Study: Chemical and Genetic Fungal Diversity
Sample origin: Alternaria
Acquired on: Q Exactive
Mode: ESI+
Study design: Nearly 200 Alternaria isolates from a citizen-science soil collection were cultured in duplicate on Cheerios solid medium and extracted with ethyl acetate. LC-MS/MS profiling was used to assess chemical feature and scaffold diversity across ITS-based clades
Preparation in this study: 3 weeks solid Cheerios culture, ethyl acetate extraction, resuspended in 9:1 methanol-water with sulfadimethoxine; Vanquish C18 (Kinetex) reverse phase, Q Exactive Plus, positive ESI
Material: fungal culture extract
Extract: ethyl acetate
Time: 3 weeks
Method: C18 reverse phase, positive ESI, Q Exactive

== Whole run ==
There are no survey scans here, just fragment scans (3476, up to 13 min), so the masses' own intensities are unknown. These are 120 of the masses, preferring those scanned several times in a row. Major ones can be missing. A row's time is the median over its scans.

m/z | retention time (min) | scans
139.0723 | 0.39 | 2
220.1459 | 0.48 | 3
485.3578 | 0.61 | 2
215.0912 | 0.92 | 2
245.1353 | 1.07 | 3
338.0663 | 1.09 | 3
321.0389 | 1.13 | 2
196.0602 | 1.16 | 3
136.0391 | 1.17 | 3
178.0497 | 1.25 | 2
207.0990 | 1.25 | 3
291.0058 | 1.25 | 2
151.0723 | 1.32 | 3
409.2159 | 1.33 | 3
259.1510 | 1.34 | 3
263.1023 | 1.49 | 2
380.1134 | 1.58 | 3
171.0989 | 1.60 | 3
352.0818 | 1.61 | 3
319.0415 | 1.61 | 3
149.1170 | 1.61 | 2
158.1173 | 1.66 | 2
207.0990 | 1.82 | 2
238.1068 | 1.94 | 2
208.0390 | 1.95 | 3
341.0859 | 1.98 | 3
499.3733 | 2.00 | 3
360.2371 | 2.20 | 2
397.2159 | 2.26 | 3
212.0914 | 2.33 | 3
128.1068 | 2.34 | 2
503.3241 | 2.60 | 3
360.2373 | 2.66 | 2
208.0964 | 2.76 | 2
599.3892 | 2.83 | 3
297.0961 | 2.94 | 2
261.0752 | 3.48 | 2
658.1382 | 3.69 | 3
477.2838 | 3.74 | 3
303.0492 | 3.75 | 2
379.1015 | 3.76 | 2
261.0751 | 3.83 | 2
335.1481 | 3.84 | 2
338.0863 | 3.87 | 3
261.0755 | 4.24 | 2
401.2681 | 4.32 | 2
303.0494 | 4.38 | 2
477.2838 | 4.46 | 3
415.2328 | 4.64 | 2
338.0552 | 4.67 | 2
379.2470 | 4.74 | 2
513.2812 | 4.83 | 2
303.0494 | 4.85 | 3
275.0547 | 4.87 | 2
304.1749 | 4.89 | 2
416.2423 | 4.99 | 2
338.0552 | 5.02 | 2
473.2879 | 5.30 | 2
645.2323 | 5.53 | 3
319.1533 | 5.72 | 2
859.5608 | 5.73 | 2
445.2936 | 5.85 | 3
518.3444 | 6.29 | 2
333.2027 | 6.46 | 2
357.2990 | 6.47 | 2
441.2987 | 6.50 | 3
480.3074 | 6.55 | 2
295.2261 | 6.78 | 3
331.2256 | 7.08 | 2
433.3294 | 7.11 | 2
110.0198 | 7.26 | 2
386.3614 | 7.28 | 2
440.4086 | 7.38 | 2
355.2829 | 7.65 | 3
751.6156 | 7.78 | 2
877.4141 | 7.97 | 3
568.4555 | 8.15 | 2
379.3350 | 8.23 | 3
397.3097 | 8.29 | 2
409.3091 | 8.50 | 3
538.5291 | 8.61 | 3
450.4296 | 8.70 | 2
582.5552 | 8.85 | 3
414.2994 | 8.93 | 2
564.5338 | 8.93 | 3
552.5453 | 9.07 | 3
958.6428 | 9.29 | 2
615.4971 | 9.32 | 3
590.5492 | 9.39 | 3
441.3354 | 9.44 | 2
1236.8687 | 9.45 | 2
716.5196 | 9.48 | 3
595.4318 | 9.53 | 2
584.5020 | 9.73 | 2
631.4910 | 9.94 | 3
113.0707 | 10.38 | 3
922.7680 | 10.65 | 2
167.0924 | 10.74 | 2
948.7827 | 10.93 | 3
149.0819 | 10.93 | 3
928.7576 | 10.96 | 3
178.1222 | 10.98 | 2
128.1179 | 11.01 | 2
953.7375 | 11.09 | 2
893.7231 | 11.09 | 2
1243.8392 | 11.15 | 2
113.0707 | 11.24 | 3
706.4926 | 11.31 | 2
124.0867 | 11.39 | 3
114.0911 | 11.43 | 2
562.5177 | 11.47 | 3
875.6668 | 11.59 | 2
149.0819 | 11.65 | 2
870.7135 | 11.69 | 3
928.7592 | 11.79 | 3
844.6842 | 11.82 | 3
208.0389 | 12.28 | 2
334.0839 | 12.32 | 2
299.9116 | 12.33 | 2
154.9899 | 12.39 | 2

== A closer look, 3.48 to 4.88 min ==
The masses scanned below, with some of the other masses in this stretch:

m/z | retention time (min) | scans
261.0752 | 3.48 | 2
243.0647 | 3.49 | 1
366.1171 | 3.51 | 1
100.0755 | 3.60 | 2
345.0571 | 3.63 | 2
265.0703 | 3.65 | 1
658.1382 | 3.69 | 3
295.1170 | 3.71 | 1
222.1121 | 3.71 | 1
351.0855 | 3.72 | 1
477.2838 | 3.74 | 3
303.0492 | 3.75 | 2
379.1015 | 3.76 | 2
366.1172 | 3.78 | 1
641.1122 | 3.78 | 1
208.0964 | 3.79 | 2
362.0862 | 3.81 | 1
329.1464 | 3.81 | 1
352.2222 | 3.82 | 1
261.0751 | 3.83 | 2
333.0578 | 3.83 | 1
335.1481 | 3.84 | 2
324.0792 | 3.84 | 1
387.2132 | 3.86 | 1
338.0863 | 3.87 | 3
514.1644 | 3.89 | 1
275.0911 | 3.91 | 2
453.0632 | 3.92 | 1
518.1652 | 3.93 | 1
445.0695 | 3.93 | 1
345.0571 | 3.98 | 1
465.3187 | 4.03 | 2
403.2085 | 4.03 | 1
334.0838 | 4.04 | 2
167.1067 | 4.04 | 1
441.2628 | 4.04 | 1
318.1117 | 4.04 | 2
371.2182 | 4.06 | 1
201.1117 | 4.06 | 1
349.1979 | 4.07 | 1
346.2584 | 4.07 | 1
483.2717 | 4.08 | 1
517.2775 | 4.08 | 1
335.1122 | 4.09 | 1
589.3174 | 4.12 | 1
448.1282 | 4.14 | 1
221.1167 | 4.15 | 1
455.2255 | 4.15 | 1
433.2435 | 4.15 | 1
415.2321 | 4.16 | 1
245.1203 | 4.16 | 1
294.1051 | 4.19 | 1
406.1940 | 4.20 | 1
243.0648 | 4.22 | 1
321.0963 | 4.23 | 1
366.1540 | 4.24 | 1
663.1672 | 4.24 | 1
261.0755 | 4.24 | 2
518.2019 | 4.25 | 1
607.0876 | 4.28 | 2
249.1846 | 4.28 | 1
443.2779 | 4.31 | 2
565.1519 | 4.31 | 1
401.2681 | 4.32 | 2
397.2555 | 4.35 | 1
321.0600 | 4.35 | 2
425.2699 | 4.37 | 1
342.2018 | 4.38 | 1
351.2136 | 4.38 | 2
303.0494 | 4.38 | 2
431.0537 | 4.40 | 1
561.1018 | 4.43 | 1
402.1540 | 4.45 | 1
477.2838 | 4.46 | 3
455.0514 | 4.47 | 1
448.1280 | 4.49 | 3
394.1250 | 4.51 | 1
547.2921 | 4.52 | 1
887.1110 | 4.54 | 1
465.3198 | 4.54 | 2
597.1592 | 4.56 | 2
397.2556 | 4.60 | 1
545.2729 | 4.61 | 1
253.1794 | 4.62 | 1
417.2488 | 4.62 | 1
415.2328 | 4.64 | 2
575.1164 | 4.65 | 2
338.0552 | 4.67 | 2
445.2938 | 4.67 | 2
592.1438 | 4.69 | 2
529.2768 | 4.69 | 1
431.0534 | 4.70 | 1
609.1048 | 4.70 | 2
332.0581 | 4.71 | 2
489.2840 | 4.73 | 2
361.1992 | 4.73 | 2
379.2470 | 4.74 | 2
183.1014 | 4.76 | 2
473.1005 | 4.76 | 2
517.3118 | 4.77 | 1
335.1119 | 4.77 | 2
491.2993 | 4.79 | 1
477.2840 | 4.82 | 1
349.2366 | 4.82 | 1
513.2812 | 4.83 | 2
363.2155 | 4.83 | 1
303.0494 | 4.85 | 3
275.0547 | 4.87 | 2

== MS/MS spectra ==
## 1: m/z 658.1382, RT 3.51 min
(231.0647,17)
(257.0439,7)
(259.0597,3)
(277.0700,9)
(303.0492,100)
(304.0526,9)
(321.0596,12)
Tentative composition C30H28NO16+. This ion alone may not settle the call. Confidence 0.83.
Annotated peaks: 321.0596 C15H13O8+; 303.0492 C15H11O7+; 277.0700 C14H13O6+; 257.0439 C14H9O5+; 231.0647 C13H11O4+

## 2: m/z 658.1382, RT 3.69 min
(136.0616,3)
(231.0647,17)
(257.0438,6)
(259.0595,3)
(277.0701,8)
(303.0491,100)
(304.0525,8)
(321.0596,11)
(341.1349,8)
Tentative composition C30H28NO16+. This ion alone may not settle the call. Confidence 0.73.
Annotated peaks: 321.0596 C15H13O8+; 303.0491 C15H11O7+; 277.0701 C14H13O6+; 257.0438 C14H9O5+; 231.0647 C13H11O4+

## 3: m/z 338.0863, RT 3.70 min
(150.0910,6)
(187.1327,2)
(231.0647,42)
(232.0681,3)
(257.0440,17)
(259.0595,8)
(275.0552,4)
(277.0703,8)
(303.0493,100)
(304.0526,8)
Tentatively alternarian acid, COc1cc(O)c(C(=O)O)c(-c2c(C)cc(C(=O)O)oc2=O)c1 or a related isomer (C15H12O8, [M+NH4]+). Confidence 0.62.
Chance of each structure for C15H12O8 [M+NH4]+: alternarian acid, COc1cc(O)c(C(=O)O)c(-c2c(C)cc(C(=O)O)oc2=O)c1: 0.41; COc1cc(O)cc(-c2c(C)cc(C(=O)O)oc2=O)c1C(=O)O: 0.06; COc1cc(O)c2c(=O)oc(C(=O)O)c(C(C)=CC(=O)O)c2c1: 0.05; COc1cc(O)c(C(=O)O)c(-c2c(C)cc(=O)oc2C(=O)O)c1: 0.03; not listed: 0.45
Annotated peaks: 303.0493 C15H11O7+ (H2O + NH3 lost); 277.0703 C14H13O6+ (CH3NO2 lost); 275.0552 C14H11O6+ (CH5NO2 lost); 259.0595 C14H11O5+ (CH5NO3 lost); 257.0440 C14H9O5+; 231.0647 C13H11O4+ (C2H5NO4 lost); 150.0910 C9H12NO+ (C6H4O7 lost)

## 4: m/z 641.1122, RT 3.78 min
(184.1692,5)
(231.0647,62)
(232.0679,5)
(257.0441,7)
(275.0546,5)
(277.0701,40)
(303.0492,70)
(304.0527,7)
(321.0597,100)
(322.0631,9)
Ion formula C30H25O16+; adduct and structure open. Confidence 0.94.
Annotated peaks: 321.0597 C15H13O8+; 303.0492 C15H11O7+; 277.0701 C14H13O6+; 275.0546 C14H11O6+; 257.0441 C14H9O5+; 231.0647 C13H11O4+

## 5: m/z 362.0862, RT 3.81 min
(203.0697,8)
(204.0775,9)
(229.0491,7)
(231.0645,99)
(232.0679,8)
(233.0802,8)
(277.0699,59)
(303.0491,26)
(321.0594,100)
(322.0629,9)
Tentative composition C17H16NO8+. Confidence 0.78.
Annotated peaks: 321.0594 C15H13O8+ (C2H3N lost); 303.0491 C15H11O7+ (C2H5NO lost); 277.0699 C14H13O6+ (C3H3NO2 lost); 233.0802 C13H13O4+ (C4H3NO4 lost); 231.0645 C13H11O4+ (C4H5NO4 lost); 229.0491 C13H9O4+ (C4H7NO4 lost); 203.0697 C12H11O3+ (C5H5NO5 lost)

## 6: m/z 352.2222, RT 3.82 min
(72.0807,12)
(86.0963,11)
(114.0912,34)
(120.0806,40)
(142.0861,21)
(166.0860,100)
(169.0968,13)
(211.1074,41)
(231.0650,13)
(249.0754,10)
Tentative composition C18H30N3O4+. Confidence 0.58.
Annotated peaks: 211.1074 C10H15N2O3+ (C8H15NO lost); 169.0968 C8H13N2O2+ (C10H17NO2 lost); 166.0860 C9H12NO2+ (C9H18N2O2 lost); 142.0861 C7H12NO2+; 120.0806 C8H10N+; 114.0912 C6H12NO+; 86.0963 C5H12N+; 72.0807 C4H10N+

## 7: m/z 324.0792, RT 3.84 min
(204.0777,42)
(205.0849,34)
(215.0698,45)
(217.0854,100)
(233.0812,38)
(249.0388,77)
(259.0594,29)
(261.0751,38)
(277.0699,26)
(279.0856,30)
Likely metal adduct ion. Confidence 0.55.

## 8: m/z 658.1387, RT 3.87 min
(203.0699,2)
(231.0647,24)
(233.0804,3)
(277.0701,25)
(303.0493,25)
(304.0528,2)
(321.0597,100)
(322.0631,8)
Tentative composition C30H28NO16+. This ion alone may not settle the call. Confidence 0.74.
Annotated peaks: 321.0597 C15H13O8+; 303.0493 C15H11O7+; 277.0701 C14H13O6+; 231.0647 C13H11O4+

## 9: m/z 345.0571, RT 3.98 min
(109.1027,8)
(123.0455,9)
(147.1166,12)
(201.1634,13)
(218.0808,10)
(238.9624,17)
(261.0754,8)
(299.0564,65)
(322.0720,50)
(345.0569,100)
Ion formula C15H14NaO8+; adduct and structure open. This scan alone may not settle the call.

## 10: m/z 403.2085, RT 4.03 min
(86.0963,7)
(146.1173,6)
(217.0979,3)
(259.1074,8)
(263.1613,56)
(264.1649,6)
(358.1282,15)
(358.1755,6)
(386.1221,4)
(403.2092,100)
Small ions: 146.1173 C7H16NO2+, 86.0963 C5H12N+. Formula: undetermined. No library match.

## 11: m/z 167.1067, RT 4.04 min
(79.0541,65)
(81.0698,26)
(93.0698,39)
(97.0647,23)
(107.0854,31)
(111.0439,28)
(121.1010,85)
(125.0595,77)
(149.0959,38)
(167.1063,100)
Ion C10H15O2+, likely [M+H]+ of C10H14O2; structure open. Confidence 0.75.
Chance of each structure for C10H14O2 [M+H]+: Perillic acid, C=C(C)C1CC=C(C(=O)O)CC1: 0.20; myrtenic acid, CC1(C)C2CC=C(C(=O)O)C1C2: 0.06; not listed: 0.74
Annotated peaks: 167.1063 C10H15O2+ precursor; 149.0959 C10H13O+ (H2O lost); 125.0595 C7H9O2+ (C3H6 lost); 121.1010 C9H13+ (CH2O2 lost); 111.0439 C6H7O2+ (C4H8 lost); 107.0854 C8H11+ (C2H4O2 lost); 97.0647 C6H9O+ (C4H6O lost); 93.0698 C7H9+ (C3H6O2 lost); 81.0698 C6H9+ (C4H6O2 lost); 79.0541 C6H7+ (C4H8O2 lost)

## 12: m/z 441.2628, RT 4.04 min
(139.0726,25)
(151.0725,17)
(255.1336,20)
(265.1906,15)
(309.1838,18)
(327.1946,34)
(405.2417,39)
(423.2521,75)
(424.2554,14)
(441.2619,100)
Losses from the precursor: H2O to 423.2521, 2 H2O to 405.2417. Formula: undetermined. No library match.

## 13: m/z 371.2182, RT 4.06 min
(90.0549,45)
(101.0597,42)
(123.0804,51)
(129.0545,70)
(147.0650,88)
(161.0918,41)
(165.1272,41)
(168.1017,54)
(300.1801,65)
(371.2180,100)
Tentative composition C18H31N2O6+. This ion alone may not settle the call. Confidence 0.52.
Annotated peaks: 371.2180 C18H31N2O6+ precursor; 300.1801 C15H26NO5+ (C3H5NO lost); 168.1017 C9H14NO2+; 165.1272 C11H17O+; 161.0918 C6H13N2O3+; 147.0650 C6H11O4+; 129.0545 C6H9O3+; 123.0804 C8H11O+; 101.0597 C5H9O2+; 90.0549 C3H8NO2+

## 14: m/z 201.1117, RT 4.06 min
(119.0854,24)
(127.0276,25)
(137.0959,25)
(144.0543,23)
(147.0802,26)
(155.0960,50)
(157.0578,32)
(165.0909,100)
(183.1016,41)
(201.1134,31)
Ion C10H17O4+, likely [M+H]+ of C10H16O4; structure open. Confidence 0.77.
Annotated peaks: 201.1134 C10H17O4+ precursor; 183.1016 C10H15O3+ (H2O lost); 165.0909 C10H13O2+ (2 H2O lost); 147.0802 C10H11O+ (3 H2O lost); 137.0959 C9H13O+ (CH2O2 + H2O lost); 119.0854 C9H11+

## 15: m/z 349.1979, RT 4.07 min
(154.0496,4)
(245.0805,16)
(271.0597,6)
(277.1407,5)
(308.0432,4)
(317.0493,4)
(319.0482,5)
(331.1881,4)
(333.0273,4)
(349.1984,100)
Tentative composition C18H30NaO5+. This scan alone may not settle the call.

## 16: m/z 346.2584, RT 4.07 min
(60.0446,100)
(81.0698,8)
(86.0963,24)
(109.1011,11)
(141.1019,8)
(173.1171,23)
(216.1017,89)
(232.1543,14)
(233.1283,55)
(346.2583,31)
Tentative composition C18H36NO5+. Confidence 0.56.
Annotated peaks: 346.2583 C18H36NO5+ precursor; 232.1543 C11H22NO4+ (C7H14O lost); 173.1171 C9H17O3+ (C9H19NO2 lost); 109.1011 C8H13+; 86.0963 C5H12N+; 81.0698 C6H9+; 60.0446 C2H6NO+

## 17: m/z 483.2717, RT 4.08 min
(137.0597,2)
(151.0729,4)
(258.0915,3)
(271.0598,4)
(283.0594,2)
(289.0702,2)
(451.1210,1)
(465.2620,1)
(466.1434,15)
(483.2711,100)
Small ions: 137.0597 C8H9O2+. Formula: undetermined. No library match.

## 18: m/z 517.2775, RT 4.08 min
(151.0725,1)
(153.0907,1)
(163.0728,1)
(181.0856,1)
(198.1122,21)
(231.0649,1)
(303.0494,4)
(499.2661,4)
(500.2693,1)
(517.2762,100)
Tentative composition C27H42NaO8+.

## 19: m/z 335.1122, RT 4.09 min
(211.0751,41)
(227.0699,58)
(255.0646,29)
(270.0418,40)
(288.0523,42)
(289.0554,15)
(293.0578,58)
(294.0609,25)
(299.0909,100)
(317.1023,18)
Tentative composition C17H19O7+. Confidence 0.87.
Chance of each structure for C17H18O7 [M+H]+: Altersolanol G, COc1cc(O)c2c(c1)C(=O)C1=C(C2=O)C(C)C(O)C(C)(O)C1O: 0.19; COc1cc(O)c2c(c1)C(=O)C1=C(C2=O)C(O)C(C)C(C)(O)C1O: 0.08; COc1cc(O)c2c(c1OC)C(=O)C1=C(C2=O)C(O)CC(C)(O)C1: 0.05; not listed: 0.68
Annotated peaks: 317.1023 C17H17O6+ (H2O lost); 299.0909 C17H15O5+ (2 H2O lost); 255.0646 C15H11O4+; 227.0699 C14H11O3+ (C3H8O4 lost); 211.0751 C14H11O2+ (C3H8O5 lost)

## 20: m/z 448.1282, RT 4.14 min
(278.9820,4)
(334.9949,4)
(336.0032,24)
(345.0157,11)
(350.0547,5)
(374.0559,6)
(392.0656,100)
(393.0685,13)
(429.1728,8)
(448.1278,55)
Likely metal adduct ion. Confidence 0.50.

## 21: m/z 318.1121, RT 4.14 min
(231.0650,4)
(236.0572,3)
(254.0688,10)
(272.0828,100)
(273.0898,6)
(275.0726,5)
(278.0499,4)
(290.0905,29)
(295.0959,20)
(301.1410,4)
Ranked ion formulas (unconfirmed): C20H16NO3+, score 0.16. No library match.

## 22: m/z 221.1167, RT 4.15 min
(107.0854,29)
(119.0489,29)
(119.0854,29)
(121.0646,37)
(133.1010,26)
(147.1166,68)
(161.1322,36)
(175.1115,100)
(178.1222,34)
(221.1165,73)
Ion C13H17O3+, likely [M+H]+ of C13H16O3; structure open. Confidence 0.81.
Annotated peaks: 221.1165 C13H17O3+ precursor; 175.1115 C12H15O+ (CH2O2 lost); 147.1166 C11H15+ (C2H2O3 lost); 133.1010 C10H13+ (C3H4O3 lost); 121.0646 C8H9O+ (C5H8O2 lost); 119.0854 C9H11+ (C4H6O3 lost); 119.0489 C8H7O+ (C5H10O2 lost); 107.0854 C8H11+ (C5H6O3 lost)

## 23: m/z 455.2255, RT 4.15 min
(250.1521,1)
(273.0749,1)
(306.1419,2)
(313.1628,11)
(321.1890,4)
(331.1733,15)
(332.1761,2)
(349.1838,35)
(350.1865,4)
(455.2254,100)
Tentatively CC(C)CC1NC(=O)C(C)N(C)C(=O)CNC(=O)C(C(O)c2ccccc2)N(C)C1=O or a related isomer (C22H32N4O5, [M+Na]+). Confidence 0.52.
Annotated peaks: 455.2254 C22H32N4NaO5+ precursor; 349.1838 C15H26N4NaO4+ (C7H6O lost); 331.1733 C15H24N4NaO3+ (C7H8O2 lost); 321.1890 C14H26N4NaO3+ (C8H6O2 lost); 313.1628 C15H22N4NaO2+ (C7H10O3 lost); 306.1419 C13H21N3NaO4+ (C9H11NO lost)

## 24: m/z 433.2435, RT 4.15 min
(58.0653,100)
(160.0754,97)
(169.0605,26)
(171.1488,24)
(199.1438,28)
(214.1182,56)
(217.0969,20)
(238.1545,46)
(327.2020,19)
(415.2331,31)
Elutes with scan 23, and the two masses fit one molecule, C22H32N4O5, as [M+Na]+ there and [M+H]+ here. Tentatively CC(C)CC1NC(=O)C(C)N(C)C(=O)CNC(=O)C(C(O)c2ccccc2)N(C)C1=O or a related isomer (C22H32N4O5, [M+H]+). Confidence 0.66. Class: Carboxylic acids and derivatives.
Annotated peaks: 415.2331 C22H31N4O4+ (H2O lost); 327.2020 C15H27N4O4+ (C7H6O lost); 238.1545 C12H20N3O2+ (C10H13NO3 lost); 217.0969 C12H13N2O2+; 214.1182 C9H16N3O3+; 199.1438 C10H19N2O2+; 171.1488 C9H19N2O+; 169.0605 C7H9N2O3+; 160.0754 C10H10NO+; 58.0653 C3H8N+

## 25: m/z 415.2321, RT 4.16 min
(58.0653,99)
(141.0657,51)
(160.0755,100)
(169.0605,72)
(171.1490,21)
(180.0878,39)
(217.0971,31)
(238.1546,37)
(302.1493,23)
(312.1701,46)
Tentatively Tentoxin, CC(C)CC1NC(=O)C(C)N(C)C(=O)CNC(=O)C(=Cc2ccccc2)N(C)C1=O or a related isomer (C22H30N4O4, [M+H]+). Confidence 0.66. Class: Carboxylic acids and derivatives.
Annotated peaks: 312.1701 C18H22N3O2+ (C4H9NO2 lost); 302.1493 C16H20N3O3+ (C6H11NO lost); 238.1546 C12H20N3O2+ (C10H11NO2 lost); 217.0971 C12H13N2O2+ (C10H18N2O2 lost); 171.1490 C9H19N2O+; 169.0605 C7H9N2O3+; 160.0755 C10H10NO+; 141.0657 C6H9N2O2+; 58.0653 C3H8N+

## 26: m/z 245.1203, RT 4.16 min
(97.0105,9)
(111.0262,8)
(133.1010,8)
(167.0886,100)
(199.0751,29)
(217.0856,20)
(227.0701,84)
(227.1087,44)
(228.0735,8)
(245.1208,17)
Ion formula C12H21O3S+; adduct and structure open. This scan alone may not settle the call. Confidence 0.97.
Annotated peaks: 245.1208 C12H21O3S+ precursor; 227.1087 C12H19O2S+ (H2O lost); 167.0886 C10H15S+ (C2H6O3 lost); 133.1010 C10H13+; 111.0262 C6H7S+ (C6H14O3 lost); 97.0105 C5H5S+ (C7H16O3 lost)

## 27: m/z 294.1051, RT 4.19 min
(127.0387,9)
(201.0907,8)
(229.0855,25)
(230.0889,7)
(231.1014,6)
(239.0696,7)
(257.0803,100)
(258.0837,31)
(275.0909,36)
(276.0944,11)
Ion C15H17O6+, likely [M+H]+ of C15H16O6; structure open. The selected precursor is its M+1 isotope peak. Confidence 0.71.

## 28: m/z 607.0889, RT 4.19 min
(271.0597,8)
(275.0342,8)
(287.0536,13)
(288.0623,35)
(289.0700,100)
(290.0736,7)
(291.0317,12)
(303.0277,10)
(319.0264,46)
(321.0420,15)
Tentative composition C30H23O12S+. Confidence 0.81.
Annotated peaks: 321.0420 C15H13O6S+; 319.0264 C15H11O6S+; 291.0317 C14H11O5S+; 289.0700 C15H13O6+; 288.0623 C15H12O6+•; 287.0536 C15H11O6+; 271.0597 C15H11O5+

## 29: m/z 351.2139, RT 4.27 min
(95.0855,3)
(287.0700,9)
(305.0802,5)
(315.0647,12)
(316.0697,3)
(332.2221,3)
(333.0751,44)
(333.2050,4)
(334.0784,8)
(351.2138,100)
Ion C18H32NaO5+, likely [M+Na]+ of C18H32O5; structure open.

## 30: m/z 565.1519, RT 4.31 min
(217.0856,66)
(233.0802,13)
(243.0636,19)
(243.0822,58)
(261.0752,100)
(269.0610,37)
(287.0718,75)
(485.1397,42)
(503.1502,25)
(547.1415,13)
Losses from the precursor: H2O to 547.1415. Formula: undetermined. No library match.

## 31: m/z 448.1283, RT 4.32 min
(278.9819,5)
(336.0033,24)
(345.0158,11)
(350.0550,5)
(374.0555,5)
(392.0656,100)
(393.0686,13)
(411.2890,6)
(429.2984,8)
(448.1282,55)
Likely metal adduct ion. Confidence 0.50.

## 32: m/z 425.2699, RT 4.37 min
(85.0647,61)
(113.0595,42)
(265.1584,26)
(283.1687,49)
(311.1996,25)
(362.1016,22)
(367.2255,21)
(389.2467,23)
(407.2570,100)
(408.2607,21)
Small ions: 113.0595 C6H9O2+, 85.0647 C5H9O+. Formula: undetermined. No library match.

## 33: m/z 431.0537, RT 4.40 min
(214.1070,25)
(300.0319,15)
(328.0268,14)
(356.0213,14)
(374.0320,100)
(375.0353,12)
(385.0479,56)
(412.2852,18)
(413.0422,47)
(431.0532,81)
Losses from the precursor: CH2O2 to 385.0479, C2H5NO2 to 356.0213. Ranked ion formulas (unconfirmed): C13H16N2NaO13+, score 0.09. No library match.

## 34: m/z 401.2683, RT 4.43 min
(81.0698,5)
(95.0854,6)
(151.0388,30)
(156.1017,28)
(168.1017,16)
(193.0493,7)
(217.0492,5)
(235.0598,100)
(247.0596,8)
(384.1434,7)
Ion formula C25H37O4+; adduct and structure open. This scan alone may not settle the call. Much of the strong signal is not assigned to this ion.

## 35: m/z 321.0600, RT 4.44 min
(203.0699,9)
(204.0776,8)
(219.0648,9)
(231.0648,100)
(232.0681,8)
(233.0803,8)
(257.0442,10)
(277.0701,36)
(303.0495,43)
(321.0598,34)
Tentatively alternarian acid, COc1cc(O)c(C(=O)O)c(-c2c(C)cc(C(=O)O)oc2=O)c1 or a related isomer (C15H12O8, [M+H]+). Confidence 0.55.
Chance of each structure for C15H12O8 [M+H]+: alternarian acid, COc1cc(O)c(C(=O)O)c(-c2c(C)cc(C(=O)O)oc2=O)c1: 0.10; Alternatain B, COc1cc(O)c(C(=O)O)c(-c2cc(=O)oc(C(=O)O)c2C)c1: 0.05; not listed: 0.85
Annotated peaks: 321.0598 C15H13O8+ precursor; 303.0495 C15H11O7+ (H2O lost); 277.0701 C14H13O6+ (CO2 lost); 257.0442 C14H9O5+ (CH2O2 + H2O lost); 233.0803 C13H13O4+ (C2O4 lost); 231.0648 C13H11O4+ (C2H2O4 lost); 219.0648 C12H11O4+ (C3H2O4 lost); 203.0699 C12H11O3+ (C3H2O5 lost)

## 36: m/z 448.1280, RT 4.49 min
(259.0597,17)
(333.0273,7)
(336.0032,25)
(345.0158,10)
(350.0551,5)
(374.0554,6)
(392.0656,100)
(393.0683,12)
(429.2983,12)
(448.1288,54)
Likely metal adduct ion. Confidence 0.50.

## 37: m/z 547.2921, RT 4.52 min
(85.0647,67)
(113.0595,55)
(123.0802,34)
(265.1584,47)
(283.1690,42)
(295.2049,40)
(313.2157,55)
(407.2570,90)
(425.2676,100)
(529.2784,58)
Small ions: 123.0802 C8H11O+, 113.0595 C6H9O2+, 85.0647 C5H9O+. Ranked ion formulas (unconfirmed): C30H44ClN2O5+, score 0.18. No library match.

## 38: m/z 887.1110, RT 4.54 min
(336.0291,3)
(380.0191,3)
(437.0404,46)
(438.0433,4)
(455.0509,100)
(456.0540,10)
Tentative composition C38H32N4NaO16S2+. This ion alone may not settle the call. Confidence 0.77.

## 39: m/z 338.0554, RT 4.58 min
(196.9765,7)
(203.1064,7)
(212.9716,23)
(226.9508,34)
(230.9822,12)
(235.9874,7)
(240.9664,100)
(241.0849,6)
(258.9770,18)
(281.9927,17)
Likely inorganic or metal-containing ion. Confidence 0.80.

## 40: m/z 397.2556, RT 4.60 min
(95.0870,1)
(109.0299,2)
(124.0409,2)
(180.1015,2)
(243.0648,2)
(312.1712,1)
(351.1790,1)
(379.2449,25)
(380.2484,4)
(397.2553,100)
Losses from the precursor: H2O to 379.2449. Formula: undetermined. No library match.

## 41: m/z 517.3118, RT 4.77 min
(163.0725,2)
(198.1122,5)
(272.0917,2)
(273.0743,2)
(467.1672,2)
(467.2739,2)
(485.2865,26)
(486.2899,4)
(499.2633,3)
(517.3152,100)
Tentative composition C28H46NaO7+. Confidence 0.59.
Annotated peaks: 517.3152 C28H46NaO7+ precursor; 485.2865 C27H42NaO6+ (CH4O lost); 163.0725 C8H12NaO2+

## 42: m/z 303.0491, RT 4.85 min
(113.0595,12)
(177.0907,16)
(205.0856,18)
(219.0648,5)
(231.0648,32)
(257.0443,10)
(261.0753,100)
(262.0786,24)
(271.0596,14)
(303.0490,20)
Tentative composition C15H11O7+. Much of the strong signal is not assigned to this ion.

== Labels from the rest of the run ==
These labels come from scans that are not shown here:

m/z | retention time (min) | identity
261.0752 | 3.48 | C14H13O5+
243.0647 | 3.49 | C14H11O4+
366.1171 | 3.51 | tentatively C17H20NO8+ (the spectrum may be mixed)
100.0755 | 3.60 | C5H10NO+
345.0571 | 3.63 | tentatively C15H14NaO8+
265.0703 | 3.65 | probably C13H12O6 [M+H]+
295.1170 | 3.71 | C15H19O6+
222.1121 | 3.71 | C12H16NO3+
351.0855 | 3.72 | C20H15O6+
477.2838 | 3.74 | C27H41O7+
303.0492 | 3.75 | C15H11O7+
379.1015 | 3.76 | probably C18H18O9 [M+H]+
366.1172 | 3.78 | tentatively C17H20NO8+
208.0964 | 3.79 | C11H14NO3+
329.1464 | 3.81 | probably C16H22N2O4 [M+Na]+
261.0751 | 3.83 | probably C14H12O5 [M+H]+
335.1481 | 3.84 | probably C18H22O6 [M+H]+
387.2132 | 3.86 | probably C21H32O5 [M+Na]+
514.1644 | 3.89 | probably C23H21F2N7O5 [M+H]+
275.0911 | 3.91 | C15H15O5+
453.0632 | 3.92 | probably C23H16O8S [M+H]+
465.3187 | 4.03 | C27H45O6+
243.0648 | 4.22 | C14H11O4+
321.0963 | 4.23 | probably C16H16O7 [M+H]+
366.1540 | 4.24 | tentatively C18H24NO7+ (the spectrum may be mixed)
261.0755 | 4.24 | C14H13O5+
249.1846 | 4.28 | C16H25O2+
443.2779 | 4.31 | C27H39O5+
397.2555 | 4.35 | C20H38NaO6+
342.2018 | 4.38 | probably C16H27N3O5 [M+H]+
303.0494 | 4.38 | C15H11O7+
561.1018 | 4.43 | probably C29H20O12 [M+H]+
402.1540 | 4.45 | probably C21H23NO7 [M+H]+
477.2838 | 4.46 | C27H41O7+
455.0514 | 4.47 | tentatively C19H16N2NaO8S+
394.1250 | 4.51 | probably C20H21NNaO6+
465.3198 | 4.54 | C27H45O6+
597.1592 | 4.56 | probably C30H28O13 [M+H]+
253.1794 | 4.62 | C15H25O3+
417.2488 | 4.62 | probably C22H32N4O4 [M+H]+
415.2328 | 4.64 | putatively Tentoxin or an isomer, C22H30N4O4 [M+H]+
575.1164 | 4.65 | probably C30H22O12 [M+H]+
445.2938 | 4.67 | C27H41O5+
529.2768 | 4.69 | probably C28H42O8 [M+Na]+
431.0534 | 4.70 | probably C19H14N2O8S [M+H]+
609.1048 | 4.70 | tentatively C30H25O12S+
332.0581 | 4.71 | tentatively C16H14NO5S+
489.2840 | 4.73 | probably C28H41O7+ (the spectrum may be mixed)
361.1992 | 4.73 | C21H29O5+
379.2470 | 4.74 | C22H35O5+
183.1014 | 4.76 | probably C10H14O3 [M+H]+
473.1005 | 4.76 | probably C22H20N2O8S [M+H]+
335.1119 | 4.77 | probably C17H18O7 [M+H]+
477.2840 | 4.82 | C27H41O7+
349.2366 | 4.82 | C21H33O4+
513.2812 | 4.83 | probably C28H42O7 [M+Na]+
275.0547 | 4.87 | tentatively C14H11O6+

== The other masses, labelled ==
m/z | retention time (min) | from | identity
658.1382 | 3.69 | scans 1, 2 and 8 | tentatively C30H28NO16+
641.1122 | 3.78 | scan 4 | C30H25O16+
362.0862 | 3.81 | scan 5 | tentatively C17H16NO8+
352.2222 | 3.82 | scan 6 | tentatively C18H30N3O4+
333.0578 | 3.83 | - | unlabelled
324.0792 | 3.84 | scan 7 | probably a metal adduct ion
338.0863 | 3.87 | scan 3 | tentatively alternarian acid or an isomer, C15H12O8 [M+NH4]+
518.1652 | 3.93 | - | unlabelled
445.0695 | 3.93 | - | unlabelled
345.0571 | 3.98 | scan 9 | probably C15H14NaO8+
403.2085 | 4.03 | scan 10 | unlabelled
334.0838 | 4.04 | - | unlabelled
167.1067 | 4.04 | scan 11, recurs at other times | probably C10H14O2 [M+H]+ (perhaps background, or a peak's tail)
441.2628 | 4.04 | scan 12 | unlabelled
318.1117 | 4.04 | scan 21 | unlabelled
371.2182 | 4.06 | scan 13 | tentatively C18H31N2O6+
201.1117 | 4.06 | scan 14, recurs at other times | probably C10H16O4 [M+H]+ (perhaps background, or a peak's tail)
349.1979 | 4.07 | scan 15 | tentatively C18H30NaO5+
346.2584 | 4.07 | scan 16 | tentatively C18H36NO5+
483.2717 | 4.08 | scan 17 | unlabelled
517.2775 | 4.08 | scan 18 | tentatively C27H42NaO8+
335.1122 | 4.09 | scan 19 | tentatively C17H19O7+
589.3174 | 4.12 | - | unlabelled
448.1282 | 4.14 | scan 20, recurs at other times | probably a metal adduct ion (perhaps background, or a peak's tail)
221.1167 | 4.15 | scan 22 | probably C13H16O3 [M+H]+
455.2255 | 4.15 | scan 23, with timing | probably [M+Na]+ of the molecule that gives 433.2435 (C22H32N4O5)
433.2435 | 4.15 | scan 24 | tentatively CC(C)CC1NC(=O)C(C)N(C)C(=O)CNC(=O)C(C(O)c2ccccc2)N(C)C1=O or an isomer, C22H32N4O5 [M+H]+
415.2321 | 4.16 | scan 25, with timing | tentatively Tentoxin or an isomer, C22H30N4O4 [M+H]+, though it may just be [M+H-H2O]+ of the molecule that gives 433.2435 (C22H32N4O5)
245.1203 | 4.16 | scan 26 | probably C12H21O3S+
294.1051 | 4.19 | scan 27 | perhaps an isotope peak of C15H17O6+
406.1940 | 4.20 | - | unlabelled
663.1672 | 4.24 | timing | probably [2M+Na]+ of the molecule that gives 321.0963 (C16H16O7)
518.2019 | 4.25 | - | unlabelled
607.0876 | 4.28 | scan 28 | tentatively C30H23O12S+
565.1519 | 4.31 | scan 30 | unlabelled
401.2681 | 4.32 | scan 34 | probably C25H37O4+ (the spectrum may be mixed)
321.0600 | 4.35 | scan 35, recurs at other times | tentatively alternarian acid or an isomer, C15H12O8 [M+H]+ (perhaps background, or a peak's tail)
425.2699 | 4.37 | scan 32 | unlabelled
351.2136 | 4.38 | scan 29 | probably C18H32O5 [M+Na]+
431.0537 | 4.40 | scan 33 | unlabelled
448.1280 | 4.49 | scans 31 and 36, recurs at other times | probably a metal adduct ion (perhaps background, or a peak's tail)
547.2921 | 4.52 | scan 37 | unlabelled
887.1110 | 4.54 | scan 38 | tentatively C38H32N4NaO16S2+
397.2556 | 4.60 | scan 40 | unlabelled
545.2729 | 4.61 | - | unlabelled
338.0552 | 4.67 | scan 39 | probably an inorganic or metal-containing ion
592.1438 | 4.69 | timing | probably [M+NH4]+ of the molecule that gives 575.1164 (C30H22O12)
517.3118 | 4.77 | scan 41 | tentatively C28H46NaO7+
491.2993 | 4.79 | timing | probably [M+H]+ of the molecule that gives 513.2812 (C28H42O7)
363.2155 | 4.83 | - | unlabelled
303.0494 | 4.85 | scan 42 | tentatively C15H11O7+ (the spectrum may be mixed)

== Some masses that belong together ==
- At 4.15 min, 2 masses probably come from one molecule, tentatively CC(C)CC1NC(=O)C(C)N(C)C(=O)CNC(=O)C(C(O)c2ccccc2)N(C)C1=O or an isomer (C22H32N4O5): 433.2435 [M+H]+ and 455.2255 [M+Na]+.
- At 4.23 min, 2 masses probably come from one molecule, C16H16O7: 321.0963 [M+H]+ and 663.1672 [2M+Na]+.
- At 4.65 min, 2 masses probably come from one molecule, C30H22O12: 575.1164 [M+H]+ and 592.1438 [M+NH4]+.
- At 4.83 min, 2 masses probably come from one molecule, C28H42O7: 513.2812 [M+Na]+ and 491.2993 [M+H]+.